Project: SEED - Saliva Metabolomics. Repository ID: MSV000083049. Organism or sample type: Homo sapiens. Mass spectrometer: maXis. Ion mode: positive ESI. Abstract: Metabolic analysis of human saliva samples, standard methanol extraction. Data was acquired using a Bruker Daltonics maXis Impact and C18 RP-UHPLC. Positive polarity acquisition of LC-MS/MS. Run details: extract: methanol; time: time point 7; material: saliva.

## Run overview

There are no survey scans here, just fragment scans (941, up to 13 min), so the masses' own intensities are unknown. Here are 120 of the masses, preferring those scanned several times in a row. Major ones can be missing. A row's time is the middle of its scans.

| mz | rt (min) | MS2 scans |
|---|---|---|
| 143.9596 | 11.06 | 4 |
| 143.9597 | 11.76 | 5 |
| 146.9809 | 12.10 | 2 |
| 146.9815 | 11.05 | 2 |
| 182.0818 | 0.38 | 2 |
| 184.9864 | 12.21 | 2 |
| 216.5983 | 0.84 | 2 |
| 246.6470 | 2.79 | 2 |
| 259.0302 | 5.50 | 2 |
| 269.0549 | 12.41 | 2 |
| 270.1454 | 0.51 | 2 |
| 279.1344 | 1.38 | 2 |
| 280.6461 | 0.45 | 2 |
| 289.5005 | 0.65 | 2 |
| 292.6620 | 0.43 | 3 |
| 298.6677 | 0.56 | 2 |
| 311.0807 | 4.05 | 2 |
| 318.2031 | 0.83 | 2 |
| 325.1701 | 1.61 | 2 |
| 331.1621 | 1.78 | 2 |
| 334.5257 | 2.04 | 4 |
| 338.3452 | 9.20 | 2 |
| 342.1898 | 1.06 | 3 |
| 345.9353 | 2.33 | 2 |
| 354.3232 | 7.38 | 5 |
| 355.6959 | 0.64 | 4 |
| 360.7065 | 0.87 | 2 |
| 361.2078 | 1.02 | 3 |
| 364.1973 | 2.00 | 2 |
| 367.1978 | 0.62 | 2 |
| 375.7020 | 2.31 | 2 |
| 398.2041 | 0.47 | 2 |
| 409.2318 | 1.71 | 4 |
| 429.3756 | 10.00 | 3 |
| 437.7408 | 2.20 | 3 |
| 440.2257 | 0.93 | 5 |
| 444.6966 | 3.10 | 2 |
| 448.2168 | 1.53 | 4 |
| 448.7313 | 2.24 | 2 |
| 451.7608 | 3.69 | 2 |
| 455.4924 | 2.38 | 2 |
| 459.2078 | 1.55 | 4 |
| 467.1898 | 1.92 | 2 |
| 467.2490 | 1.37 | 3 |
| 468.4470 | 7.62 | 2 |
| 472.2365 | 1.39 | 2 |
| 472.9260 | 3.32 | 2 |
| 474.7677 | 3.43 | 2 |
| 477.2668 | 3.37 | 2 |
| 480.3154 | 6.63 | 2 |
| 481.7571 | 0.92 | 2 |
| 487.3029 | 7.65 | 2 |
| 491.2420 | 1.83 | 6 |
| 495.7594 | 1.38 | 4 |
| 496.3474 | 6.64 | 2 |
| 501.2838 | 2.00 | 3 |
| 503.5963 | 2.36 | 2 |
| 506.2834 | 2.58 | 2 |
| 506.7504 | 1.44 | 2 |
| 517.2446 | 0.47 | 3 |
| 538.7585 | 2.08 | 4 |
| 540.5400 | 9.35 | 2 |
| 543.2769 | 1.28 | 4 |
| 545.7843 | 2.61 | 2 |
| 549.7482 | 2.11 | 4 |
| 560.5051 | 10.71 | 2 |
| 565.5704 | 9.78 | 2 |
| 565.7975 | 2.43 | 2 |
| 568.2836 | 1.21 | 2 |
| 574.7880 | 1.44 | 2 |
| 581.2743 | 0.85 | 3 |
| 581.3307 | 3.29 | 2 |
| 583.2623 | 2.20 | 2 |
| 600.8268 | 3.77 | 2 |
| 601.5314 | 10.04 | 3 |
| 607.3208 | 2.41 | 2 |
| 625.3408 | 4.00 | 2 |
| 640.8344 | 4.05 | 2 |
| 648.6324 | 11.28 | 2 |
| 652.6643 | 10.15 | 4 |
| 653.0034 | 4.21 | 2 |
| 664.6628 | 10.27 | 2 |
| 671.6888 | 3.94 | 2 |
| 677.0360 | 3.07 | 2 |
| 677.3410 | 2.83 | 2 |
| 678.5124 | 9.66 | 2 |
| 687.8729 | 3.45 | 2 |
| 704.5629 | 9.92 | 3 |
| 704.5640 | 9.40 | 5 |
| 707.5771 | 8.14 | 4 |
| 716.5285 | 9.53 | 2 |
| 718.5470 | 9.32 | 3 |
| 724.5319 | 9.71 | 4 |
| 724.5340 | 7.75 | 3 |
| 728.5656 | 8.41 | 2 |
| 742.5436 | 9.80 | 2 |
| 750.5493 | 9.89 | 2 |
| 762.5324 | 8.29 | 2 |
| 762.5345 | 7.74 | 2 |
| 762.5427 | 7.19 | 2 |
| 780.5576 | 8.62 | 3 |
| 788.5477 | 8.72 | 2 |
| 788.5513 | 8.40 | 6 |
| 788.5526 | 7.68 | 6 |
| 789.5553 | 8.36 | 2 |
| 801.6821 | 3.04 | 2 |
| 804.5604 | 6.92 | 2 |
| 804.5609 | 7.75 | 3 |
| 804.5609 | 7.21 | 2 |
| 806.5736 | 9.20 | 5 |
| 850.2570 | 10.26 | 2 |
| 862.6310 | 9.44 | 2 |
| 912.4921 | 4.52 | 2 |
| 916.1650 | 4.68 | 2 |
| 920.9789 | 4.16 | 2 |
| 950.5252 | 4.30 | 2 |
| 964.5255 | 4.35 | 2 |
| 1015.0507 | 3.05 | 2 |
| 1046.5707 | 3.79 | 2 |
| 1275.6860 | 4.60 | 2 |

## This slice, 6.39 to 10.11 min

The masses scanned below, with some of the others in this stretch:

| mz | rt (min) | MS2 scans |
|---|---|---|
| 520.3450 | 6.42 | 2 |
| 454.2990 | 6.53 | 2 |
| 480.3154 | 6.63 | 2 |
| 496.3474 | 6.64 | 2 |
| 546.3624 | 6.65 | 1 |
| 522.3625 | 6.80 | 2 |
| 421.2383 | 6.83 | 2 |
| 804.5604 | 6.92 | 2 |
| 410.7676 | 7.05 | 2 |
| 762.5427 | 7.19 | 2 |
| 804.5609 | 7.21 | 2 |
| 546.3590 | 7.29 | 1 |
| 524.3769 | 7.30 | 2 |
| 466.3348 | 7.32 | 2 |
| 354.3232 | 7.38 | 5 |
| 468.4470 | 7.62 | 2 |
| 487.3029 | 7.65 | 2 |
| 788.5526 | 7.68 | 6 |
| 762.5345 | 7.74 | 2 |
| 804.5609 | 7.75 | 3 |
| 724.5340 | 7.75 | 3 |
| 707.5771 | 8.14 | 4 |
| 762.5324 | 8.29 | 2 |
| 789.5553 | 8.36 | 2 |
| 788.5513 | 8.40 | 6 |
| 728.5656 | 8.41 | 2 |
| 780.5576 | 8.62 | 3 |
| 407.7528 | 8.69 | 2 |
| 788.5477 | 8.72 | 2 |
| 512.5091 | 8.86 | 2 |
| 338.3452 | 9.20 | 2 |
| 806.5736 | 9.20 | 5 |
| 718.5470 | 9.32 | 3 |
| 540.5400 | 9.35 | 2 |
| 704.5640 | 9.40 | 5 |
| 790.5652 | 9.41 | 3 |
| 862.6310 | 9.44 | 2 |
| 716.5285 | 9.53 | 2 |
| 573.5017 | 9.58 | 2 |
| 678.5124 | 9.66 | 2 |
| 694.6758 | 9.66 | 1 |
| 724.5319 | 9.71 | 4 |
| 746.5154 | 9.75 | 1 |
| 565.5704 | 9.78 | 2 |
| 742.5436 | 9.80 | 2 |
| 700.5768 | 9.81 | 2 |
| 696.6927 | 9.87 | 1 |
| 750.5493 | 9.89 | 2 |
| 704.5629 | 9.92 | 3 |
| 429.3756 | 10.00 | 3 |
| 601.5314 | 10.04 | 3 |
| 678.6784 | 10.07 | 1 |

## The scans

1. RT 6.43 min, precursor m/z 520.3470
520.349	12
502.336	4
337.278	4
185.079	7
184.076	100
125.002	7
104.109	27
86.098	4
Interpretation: Likely formula C26H50NO7P ([M+H]+, ion C26H51NO7P+). Estimated probability 0.98. Class: Glycerophospholipids.
Peak assignments: m/z 86.098 C5H12N+ | m/z 104.109 C5H14NO+ | m/z 184.076 C12H10NO+

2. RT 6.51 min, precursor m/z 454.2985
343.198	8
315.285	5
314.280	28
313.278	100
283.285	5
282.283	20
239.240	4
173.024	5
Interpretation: Probably LPE 16:0, C21H44NO7P, as [M+H]+. Estimated probability 0.83.
Peak assignments: m/z 239.240 C16H31O+ | m/z 282.283 C18H36NO+ loss of C3H9O6P | m/z 313.278 C19H37O3+ loss of C2H8NO4P

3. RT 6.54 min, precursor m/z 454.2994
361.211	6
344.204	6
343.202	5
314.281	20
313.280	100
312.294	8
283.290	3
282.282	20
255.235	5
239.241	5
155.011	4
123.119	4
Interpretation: Probably LPE 16:0, C21H44NO7P, as [M+H]+.

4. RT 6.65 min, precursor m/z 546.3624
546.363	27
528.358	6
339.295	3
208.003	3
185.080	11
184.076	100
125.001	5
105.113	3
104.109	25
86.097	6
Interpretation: Probably LPC 20:3, C28H52NO7P, as [M+H]+. Estimated probability 0.71.
Peak assignments: m/z 86.097 C5H12N+ | m/z 104.109 C5H14NO+ | m/z 125.001 C2H6O4P+ | m/z 546.363 precursor

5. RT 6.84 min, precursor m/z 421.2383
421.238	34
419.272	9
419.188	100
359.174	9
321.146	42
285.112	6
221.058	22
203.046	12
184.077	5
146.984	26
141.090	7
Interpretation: Likely formula C18H39O7P ([M+Na]+, ion C18H39NaO7P+). A better scan would help confirm this. Estimated probability 0.91.
Structure candidates for C18H39O7P [M+Na]+, most likely first: Tri(butoxyethyl)phosphate, CCCCOCCOP(=O)(OCCOCCCC)OCCOCCCC: 0.16 | none of these: 0.84
Peak assignments: m/z 141.090 C6H14NaO2+ | m/z 146.984 C4H4O4P+ | m/z 285.112 C10H22O7P+ loss of C8H17Na | m/z 321.146 C12H27NaO6P+ loss of C6H12O | m/z 421.238 precursor

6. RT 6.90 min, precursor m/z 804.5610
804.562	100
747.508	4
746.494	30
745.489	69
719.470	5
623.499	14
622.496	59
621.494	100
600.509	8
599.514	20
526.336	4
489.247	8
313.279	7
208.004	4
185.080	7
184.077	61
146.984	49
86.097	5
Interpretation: Likely formula C44H80NO8P ([M+Na]+, ion C44H80NNaO8P+). Estimated probability 0.82. Class: Glycerophospholipids.
Peak assignments: m/z 86.097 C5H12N+ | m/z 146.984 C4H4O4P+ | m/z 184.077 C12H10NO+ | m/z 719.470 C39H69NaO8P+ loss of C5H11N | m/z 745.489 C41H71NaO8P+ loss of C3H9N | m/z 804.562 precursor

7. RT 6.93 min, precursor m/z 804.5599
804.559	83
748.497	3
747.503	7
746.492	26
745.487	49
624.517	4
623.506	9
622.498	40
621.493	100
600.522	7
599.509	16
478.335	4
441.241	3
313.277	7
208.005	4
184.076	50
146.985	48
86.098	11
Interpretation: Likely formula C44H80NO8P ([M+Na]+, ion C44H80NNaO8P+). Estimated probability 0.81. Class: Glycerophospholipids.
Peak assignments: m/z 86.098 C5H12N+ | m/z 146.985 C4H4O4P+ | m/z 184.076 C12H10NO+ | m/z 313.277 C19H37O3+ | m/z 745.487 C41H71NaO8P+ loss of C3H9N | m/z 747.503 C41H73NaO8P+ loss of C3H7N | m/z 804.559 precursor

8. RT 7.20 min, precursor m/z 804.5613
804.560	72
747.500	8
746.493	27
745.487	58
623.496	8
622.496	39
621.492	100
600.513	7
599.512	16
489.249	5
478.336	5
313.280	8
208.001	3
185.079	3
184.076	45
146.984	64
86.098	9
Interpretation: Likely formula C44H80NO8P ([M+Na]+, ion C44H80NNaO8P+). Estimated probability 0.82. Class: Glycerophospholipids.
Peak assignments: m/z 86.098 C5H12N+ | m/z 745.487 C41H71NaO8P+ loss of C3H9N | m/z 747.500 C41H73NaO8P+ loss of C3H7N | m/z 804.560 precursor

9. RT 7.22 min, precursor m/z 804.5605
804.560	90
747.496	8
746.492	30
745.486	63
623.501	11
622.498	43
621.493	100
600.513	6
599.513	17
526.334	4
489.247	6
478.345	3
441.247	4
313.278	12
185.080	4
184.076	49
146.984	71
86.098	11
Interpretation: Likely formula C44H80NO8P ([M+Na]+, ion C44H80NNaO8P+). Estimated probability 0.82. Class: Glycerophospholipids.
Peak assignments: m/z 86.098 C5H12N+ | m/z 745.486 C41H71NaO8P+ loss of C3H9N | m/z 804.560 precursor

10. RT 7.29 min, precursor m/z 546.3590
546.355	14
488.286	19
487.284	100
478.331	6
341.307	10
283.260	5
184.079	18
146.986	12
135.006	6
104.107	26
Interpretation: Tentatively the lipid LPC 18:0 (C26H54NO7P, [M+Na]+). Estimated probability 0.58.
Peak assignments: m/z 104.107 C5H14NO+ | m/z 146.986 C4H4O4P+ | m/z 184.079 C12H10NO+ | m/z 341.307 C21H41O3+ | m/z 487.284 C23H45NaO7P+ loss of C3H9N | m/z 546.355 precursor

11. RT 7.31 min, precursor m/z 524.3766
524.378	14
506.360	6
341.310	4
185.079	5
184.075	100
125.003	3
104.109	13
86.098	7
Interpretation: Comes out with scan 10, and together they fit one molecule, C26H54NO7P, as [M+Na]+ there and [M+H]+ here. The ion is then C26H55NO7P+.
Peak assignments: m/z 86.098 C5H12N+ | m/z 506.360 C26H53NO6P+ loss of H2O | m/z 524.378 precursor

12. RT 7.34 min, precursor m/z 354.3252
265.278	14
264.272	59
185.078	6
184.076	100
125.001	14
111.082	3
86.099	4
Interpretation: Unassigned.

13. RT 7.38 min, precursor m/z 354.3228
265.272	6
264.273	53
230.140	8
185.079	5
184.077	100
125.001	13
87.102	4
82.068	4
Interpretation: No confident match or formula.

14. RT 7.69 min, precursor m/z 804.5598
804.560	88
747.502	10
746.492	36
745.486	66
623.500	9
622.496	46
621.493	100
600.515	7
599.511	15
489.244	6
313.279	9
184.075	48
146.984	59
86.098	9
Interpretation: Likely formula C44H80NO8P ([M+Na]+, ion C44H80NNaO8P+). Estimated probability 0.82. Class: Glycerophospholipids.
Peak assignments: m/z 86.098 C5H12N+ | m/z 745.486 C41H71NaO8P+ loss of C3H9N | m/z 747.502 C41H73NaO8P+ loss of C3H7N | m/z 804.560 precursor

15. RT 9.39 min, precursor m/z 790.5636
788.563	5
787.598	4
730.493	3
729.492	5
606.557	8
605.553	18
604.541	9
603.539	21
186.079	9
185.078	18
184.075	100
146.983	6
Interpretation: Likely formula C42H80NO10P ([M+H]+, ion C42H81NO10P+). Estimated probability 0.84. Class: Glycerophospholipids. A better scan would help confirm this.
Peak assignments: m/z 603.539 C39H71O4+ loss of C3H10NO6P | m/z 605.553 C39H73O4+ loss of C3H8NO6P

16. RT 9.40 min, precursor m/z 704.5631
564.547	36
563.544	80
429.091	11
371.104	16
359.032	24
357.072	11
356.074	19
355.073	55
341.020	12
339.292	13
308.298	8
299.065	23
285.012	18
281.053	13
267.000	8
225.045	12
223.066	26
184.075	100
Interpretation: The ion is best explained as C39H79NO7P+.
Peak assignments: m/z 308.298 C20H38NO+ | m/z 339.292 C21H39O3+ | m/z 563.544 C37H71O3+ loss of C2H8NO4P

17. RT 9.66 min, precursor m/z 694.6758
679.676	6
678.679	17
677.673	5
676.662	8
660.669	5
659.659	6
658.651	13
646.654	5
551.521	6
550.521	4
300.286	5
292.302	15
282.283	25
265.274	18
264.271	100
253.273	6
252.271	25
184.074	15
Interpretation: Probably Cer 44:1;O3, C44H87NO4, as [M+H]+. Estimated probability 0.76.
Peak assignments: m/z 252.271 C17H34N+ | m/z 264.271 C18H34N+ | m/z 282.283 C18H36NO+ | m/z 292.302 C20H38N+ | m/z 550.521 C35H68NO3+ loss of C9H20O | m/z 646.654 C43H84NO2+ loss of CH4O2 | m/z 658.651 C44H84NO2+ loss of 2 H2O | m/z 676.662 C44H86NO3+ loss of H2O

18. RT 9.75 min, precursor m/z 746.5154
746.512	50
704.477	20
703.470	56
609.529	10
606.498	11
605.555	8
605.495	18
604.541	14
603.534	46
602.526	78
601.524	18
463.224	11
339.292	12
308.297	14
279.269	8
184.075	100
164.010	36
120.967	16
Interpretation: Best ion formula, uncertain: C41H74NNaO7P+. Estimated probability 0.77. Class: Glycerophospholipids.
Peak assignments: m/z 120.967 C2H2O4P+ | m/z 463.224 C23H37NaO6P+ | m/z 604.541 C40H71NNaO+ loss of CH3O6P | m/z 609.529 C39H70NaO3+ loss of C2H4NO4P | m/z 703.470 C39H69NaO7P+ loss of C2H5N | m/z 746.512 precursor

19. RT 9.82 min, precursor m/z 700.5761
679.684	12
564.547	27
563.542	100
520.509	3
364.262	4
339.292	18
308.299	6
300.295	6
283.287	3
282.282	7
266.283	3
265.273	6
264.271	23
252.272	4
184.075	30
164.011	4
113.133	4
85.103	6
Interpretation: Candidate ion formulas, none certain: C40H78NO8+, score 0.79; C47H74NO3+, score 0.09. If right, neutral C40H77NO8, [M+H]+. Assuming C40H78NO8+: assigned ions: 563.542 C37H71O3+, 339.292 C21H39O3+, 308.299 C20H38NO+, 282.282 C18H36NO+, 264.271 C18H34N+, 252.272 C17H34N+, 184.075 C12H10NO+, 85.103 C6H13+.

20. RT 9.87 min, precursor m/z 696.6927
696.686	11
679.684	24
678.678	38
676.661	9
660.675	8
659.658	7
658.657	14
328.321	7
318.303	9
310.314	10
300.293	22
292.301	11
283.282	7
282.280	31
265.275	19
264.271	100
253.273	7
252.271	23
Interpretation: Tentatively the lipid Cer 44:0;O3 (C44H89NO4, [M+H]+). Estimated probability 0.59.
Peak assignments: m/z 252.271 C17H34N+ | m/z 264.271 C18H34N+ | m/z 282.280 C18H36NO+ | m/z 292.301 C20H38N+ | m/z 300.293 C18H38NO2+ | m/z 310.314 C20H40NO+ | m/z 318.303 C18H40NO3+ | m/z 328.321 C20H42NO2+ | m/z 660.675 C44H86NO2+ loss of 2 H2O | m/z 678.678 C44H88NO3+ loss of H2O | m/z 696.686 precursor

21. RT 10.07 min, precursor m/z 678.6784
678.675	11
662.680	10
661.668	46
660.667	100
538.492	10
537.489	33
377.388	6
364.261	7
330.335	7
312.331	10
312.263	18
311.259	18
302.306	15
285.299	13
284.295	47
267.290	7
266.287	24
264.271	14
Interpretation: Likely formula C44H87NO3 ([M+H]+, ion C44H88NO3+). Estimated probability 0.80. Class: Sphingolipids.
Peak assignments: m/z 264.271 C18H34N+ | m/z 266.287 C18H36N+ | m/z 284.295 C18H38NO+ | m/z 302.306 C18H40NO2+ | m/z 311.259 C19H35O3+ | m/z 330.335 C20H44NO2+ | m/z 660.667 C44H86NO2+ loss of H2O | m/z 678.675 precursor

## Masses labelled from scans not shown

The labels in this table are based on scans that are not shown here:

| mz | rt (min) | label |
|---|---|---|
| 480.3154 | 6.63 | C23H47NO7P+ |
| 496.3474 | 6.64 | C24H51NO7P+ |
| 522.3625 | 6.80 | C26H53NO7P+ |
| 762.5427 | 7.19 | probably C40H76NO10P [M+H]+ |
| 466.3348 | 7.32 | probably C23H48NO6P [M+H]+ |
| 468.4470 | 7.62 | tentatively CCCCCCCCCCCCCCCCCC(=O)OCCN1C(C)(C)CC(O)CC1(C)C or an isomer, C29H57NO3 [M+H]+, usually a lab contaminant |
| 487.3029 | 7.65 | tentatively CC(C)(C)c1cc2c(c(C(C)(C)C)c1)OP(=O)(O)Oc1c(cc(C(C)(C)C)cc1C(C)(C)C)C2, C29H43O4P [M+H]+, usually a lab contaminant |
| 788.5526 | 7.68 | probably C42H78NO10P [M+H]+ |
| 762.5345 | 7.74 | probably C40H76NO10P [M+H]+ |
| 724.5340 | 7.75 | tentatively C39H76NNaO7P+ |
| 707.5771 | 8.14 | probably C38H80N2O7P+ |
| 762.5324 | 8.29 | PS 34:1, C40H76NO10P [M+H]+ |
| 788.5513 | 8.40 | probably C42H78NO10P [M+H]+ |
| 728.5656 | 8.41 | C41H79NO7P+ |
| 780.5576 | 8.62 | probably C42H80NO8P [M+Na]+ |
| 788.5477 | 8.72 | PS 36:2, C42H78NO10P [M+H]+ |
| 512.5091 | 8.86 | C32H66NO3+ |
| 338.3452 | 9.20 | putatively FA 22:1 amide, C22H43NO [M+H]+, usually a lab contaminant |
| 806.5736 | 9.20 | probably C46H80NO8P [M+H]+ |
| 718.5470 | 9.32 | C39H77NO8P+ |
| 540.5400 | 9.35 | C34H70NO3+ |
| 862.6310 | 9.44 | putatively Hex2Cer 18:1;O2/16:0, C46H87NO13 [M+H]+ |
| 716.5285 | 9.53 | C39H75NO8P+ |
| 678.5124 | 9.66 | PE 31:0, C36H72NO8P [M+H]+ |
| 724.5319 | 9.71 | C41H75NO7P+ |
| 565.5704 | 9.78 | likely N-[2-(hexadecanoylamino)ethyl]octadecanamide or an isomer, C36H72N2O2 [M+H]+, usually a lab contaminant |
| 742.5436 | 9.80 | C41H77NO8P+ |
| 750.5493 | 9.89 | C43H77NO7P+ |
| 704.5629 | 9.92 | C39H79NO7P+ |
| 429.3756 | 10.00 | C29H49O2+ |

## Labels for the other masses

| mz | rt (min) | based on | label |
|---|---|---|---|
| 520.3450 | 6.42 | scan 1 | probably C26H50NO7P [M+H]+ |
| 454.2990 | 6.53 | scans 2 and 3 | likely LPE 16:0, C21H44NO7P [M+H]+ |
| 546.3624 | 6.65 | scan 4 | likely LPC 20:3, C28H52NO7P [M+H]+ |
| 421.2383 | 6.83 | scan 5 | probably C18H39O7P [M+Na]+ |
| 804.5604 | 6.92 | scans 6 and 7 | probably C44H80NO8P [M+Na]+ |
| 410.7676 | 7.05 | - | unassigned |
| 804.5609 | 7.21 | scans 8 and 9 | probably C44H80NO8P [M+Na]+ |
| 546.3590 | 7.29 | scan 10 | tentatively LPC 18:0, C26H54NO7P [M+Na]+ |
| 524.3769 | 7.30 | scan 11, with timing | probably [M+H]+ of the molecule that gives 546.3590 (tentatively LPC 18:0) |
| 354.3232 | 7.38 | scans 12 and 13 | unassigned |
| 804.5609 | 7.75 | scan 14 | probably C44H80NO8P [M+Na]+ |
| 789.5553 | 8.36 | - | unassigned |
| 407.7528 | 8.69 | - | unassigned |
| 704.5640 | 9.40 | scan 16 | C39H79NO7P+ |
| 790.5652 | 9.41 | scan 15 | probably C42H80NO10P [M+H]+ |
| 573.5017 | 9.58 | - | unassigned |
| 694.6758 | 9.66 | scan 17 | likely Cer 44:1;O3, C44H87NO4 [M+H]+ |
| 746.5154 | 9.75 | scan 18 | tentatively C41H74NNaO7P+ |
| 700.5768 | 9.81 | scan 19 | unassigned |
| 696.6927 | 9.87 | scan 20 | tentatively Cer 44:0;O3, C44H89NO4 [M+H]+ |
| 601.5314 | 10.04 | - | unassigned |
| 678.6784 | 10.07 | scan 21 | probably C44H87NO3 [M+H]+ |

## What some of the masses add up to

- At 7.29 min, 2 masses probably come from one molecule, tentatively LPC 18:0 (C26H54NO7P): 546.3590 [M+Na]+ and 524.3769 [M+H]+.